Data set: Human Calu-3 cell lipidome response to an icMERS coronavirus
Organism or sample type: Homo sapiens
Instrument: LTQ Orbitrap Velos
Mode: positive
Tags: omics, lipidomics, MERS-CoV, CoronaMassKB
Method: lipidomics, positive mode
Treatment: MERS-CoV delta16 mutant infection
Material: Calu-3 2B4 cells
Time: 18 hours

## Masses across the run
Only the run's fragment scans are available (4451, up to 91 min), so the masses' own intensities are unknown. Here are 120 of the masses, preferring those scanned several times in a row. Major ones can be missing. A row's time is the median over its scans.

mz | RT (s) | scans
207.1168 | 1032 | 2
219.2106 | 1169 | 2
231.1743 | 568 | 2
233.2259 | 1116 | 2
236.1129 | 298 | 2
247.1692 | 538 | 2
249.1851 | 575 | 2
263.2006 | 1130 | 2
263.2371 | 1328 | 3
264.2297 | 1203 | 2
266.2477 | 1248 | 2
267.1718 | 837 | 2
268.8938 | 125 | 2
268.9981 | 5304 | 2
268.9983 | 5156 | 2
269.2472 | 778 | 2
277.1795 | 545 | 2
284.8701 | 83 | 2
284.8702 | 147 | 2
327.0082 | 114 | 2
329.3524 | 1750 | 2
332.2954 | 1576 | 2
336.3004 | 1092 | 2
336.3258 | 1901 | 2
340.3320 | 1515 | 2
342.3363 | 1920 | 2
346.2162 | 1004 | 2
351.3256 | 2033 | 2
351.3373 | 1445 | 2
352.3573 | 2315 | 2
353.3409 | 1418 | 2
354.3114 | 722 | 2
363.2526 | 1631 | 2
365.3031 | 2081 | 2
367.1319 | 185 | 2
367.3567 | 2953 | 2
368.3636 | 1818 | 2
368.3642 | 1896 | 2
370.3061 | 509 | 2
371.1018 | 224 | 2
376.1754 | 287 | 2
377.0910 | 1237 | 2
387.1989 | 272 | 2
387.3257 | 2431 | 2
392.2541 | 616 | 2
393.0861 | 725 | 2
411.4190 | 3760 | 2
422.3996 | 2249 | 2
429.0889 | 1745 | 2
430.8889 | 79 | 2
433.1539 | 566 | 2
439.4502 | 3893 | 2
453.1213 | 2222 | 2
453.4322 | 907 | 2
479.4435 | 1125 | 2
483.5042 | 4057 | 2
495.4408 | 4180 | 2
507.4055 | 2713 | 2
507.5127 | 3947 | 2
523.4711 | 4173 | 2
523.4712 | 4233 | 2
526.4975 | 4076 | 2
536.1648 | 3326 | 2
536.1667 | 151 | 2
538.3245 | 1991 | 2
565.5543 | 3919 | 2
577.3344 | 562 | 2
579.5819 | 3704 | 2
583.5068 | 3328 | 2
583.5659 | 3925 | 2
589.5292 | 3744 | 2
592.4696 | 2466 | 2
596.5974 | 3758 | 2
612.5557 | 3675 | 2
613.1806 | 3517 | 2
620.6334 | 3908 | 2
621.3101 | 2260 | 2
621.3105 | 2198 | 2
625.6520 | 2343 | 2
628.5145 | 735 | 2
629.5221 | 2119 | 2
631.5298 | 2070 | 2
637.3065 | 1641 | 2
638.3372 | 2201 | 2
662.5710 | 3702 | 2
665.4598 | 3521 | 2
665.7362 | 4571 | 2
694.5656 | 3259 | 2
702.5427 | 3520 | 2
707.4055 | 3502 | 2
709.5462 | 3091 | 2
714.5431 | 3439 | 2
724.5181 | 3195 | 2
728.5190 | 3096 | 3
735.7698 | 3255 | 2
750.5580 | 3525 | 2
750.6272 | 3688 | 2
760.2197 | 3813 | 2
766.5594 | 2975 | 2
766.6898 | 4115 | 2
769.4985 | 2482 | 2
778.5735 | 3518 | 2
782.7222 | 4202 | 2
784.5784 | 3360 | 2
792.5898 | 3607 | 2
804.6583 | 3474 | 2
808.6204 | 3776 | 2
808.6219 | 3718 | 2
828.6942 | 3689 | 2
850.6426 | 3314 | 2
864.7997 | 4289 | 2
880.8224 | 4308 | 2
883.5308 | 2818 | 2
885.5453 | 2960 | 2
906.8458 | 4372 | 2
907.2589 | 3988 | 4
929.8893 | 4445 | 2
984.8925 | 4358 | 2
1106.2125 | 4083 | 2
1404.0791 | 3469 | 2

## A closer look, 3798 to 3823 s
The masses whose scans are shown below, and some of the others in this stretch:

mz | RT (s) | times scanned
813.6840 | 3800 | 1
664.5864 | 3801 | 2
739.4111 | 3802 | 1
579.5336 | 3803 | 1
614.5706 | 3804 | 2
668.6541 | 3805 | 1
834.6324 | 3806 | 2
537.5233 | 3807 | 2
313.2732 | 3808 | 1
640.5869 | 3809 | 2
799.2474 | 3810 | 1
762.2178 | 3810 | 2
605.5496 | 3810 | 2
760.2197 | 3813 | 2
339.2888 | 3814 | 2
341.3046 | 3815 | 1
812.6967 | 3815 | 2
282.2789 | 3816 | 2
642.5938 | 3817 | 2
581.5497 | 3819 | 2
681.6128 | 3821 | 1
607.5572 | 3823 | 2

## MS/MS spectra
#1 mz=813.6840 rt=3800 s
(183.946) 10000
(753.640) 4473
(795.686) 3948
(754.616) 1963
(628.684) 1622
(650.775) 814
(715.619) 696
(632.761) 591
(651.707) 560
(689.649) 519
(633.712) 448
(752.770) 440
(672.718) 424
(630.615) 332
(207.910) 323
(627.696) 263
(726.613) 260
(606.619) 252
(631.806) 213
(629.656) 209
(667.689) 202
Tentative composition C47H94N2O6P+. Some main peaks are unassigned, so the spectrum may be mixed.

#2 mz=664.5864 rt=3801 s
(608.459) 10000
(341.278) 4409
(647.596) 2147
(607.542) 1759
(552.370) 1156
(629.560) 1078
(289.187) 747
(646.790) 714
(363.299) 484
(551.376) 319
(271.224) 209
Tentative composition C41H78NO5+. Some main peaks are unassigned, so the spectrum may be mixed.

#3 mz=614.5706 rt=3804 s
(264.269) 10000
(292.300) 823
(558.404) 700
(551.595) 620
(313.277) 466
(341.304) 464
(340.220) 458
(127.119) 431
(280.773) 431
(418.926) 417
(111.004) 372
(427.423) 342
Composition C37H76NO5+; not identified further. Confidence 0.92. Likely class: Glycerolipids. A better scan would help confirm this.
Annotated peaks:
  341.304 = C21H41O3+
  292.300 = C20H38N+
  264.269 = C18H34N+

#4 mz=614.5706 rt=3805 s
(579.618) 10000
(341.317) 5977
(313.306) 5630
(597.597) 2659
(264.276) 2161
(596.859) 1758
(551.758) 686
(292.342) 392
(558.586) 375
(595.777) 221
Tentative composition C37H76NO5+. A better scan would help confirm this. Some main peaks are unassigned, so the spectrum may be mixed.

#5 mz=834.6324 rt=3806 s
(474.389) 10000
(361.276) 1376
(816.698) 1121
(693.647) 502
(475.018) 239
Tentative composition C49H89NO7P+. A better scan would help confirm this.

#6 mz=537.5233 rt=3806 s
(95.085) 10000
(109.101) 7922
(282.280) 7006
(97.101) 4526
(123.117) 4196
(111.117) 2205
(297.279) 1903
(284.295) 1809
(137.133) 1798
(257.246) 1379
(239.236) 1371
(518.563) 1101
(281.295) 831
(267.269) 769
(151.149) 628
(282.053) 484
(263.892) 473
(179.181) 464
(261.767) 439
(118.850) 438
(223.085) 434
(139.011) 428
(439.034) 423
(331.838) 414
Tentative composition C35H69O3+. Another ion of the same compound would help confirm this. Confidence 0.56.
Annotated peaks:
  297.279 = C19H37O2+
  267.269 = C18H35O+
  257.246 = C16H33O2+
  239.236 = C16H31O+
  137.133 = C10H17+
  123.117 = C9H15+
  111.117 = C8H15+
  109.101 = C8H13+
  97.101 = C7H13+
  95.085 = C7H11+

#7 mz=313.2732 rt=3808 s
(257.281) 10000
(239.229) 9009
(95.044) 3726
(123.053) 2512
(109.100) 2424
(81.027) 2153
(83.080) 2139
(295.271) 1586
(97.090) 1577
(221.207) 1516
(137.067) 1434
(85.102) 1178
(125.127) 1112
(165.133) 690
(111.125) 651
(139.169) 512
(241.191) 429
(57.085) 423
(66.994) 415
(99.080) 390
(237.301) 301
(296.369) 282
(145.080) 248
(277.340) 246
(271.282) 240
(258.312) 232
Tentative composition C19H37O3+.

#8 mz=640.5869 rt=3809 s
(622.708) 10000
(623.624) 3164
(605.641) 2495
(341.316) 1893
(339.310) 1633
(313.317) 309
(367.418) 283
Tentative composition C39H78NO5+. Some main peaks are unassigned, so the spectrum may be mixed.

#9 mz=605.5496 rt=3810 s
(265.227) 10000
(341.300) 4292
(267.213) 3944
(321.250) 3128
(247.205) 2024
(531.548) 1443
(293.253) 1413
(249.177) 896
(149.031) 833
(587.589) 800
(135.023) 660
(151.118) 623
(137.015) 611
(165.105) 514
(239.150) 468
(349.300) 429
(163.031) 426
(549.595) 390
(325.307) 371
Tentative composition C39H73O4+. A better scan would help confirm this.

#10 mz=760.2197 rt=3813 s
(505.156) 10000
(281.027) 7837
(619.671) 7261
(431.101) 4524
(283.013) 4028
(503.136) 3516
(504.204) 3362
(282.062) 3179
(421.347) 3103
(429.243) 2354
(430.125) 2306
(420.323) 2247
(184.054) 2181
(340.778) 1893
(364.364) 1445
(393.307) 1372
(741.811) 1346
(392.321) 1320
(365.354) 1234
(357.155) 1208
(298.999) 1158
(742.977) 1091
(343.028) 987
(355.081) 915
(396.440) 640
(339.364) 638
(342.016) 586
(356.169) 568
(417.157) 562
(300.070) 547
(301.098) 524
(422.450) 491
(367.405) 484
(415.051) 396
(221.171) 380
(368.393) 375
Likely siloxane background ion. A better scan would help confirm this. Confidence 0.93.

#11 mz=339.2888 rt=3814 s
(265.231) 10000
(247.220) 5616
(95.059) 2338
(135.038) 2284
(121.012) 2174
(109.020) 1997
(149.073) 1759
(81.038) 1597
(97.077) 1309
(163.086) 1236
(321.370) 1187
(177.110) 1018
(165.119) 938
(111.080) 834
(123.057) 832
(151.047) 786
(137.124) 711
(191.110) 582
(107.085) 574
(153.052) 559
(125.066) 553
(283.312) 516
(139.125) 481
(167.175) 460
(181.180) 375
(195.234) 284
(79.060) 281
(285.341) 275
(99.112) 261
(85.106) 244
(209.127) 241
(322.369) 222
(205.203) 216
Composition C21H39O3+; not identified further. A better scan would help confirm this.

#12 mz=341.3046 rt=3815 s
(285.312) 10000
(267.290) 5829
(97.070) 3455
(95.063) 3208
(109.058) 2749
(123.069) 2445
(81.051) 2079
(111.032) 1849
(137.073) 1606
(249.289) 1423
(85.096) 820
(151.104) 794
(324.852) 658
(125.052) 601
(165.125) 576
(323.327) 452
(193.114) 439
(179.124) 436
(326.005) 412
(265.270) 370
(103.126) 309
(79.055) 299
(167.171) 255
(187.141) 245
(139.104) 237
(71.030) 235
Composition C21H41O3+; not identified further. A better scan would help confirm this.

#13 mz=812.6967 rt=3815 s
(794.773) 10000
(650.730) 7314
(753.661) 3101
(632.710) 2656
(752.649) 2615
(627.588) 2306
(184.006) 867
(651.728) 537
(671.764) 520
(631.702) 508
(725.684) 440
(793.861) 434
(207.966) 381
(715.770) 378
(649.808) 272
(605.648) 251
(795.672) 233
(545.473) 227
Composition C48H94NO8+; not identified further. A better scan would help confirm this.

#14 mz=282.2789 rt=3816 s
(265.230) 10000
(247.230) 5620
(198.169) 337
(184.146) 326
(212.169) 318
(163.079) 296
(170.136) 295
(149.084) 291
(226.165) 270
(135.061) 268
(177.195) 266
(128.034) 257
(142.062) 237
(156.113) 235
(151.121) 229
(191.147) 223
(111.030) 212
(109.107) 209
Composition C18H36NO+; not identified further. A better scan would help confirm this. Some main peaks are unassigned, so the spectrum may be mixed.

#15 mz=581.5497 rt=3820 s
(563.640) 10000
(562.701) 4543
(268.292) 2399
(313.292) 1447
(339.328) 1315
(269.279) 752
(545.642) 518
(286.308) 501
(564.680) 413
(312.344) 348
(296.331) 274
Tentative composition C37H73O4+. Some main peaks are unassigned, so the spectrum may be mixed.

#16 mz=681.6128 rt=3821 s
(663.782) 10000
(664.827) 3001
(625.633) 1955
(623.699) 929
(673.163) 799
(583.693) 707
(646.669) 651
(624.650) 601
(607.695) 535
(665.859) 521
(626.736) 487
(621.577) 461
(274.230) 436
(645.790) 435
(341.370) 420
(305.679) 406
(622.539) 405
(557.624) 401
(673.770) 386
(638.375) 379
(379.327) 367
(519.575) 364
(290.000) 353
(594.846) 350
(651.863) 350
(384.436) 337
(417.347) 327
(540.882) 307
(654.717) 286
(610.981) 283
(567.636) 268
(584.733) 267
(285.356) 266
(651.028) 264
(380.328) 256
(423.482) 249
Likely inorganic or metal-containing ion. Confidence 0.65.

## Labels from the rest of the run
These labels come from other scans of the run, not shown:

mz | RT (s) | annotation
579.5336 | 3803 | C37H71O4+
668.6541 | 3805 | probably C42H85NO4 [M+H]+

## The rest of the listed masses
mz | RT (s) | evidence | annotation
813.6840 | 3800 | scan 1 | tentatively C47H94N2O6P+ (the spectrum may be mixed)
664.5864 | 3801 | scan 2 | tentatively C41H78NO5+ (the spectrum may be mixed)
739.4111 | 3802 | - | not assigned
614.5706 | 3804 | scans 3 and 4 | probably C37H76NO5+
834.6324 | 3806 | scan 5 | tentatively C49H89NO7P+
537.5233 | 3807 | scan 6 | tentatively C35H69O3+
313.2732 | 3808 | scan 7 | tentatively C19H37O3+
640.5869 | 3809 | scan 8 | tentatively C39H78NO5+ (the spectrum may be mixed)
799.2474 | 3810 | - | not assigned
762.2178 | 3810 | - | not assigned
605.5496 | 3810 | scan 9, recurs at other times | tentatively C39H73O4+ (perhaps background, or a peak's tail)
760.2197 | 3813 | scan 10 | probably a siloxane background ion
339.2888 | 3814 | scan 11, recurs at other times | probably C21H39O3+ (perhaps background, or a peak's tail)
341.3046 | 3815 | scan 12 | probably C21H41O3+
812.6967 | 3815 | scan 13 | probably C48H94NO8+
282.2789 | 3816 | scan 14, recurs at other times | probably C18H36NO+ (the spectrum may be mixed) (perhaps background, or a peak's tail)
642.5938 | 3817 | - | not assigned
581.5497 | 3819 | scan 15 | tentatively C37H73O4+ (the spectrum may be mixed)
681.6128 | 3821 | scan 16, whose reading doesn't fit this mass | not assigned
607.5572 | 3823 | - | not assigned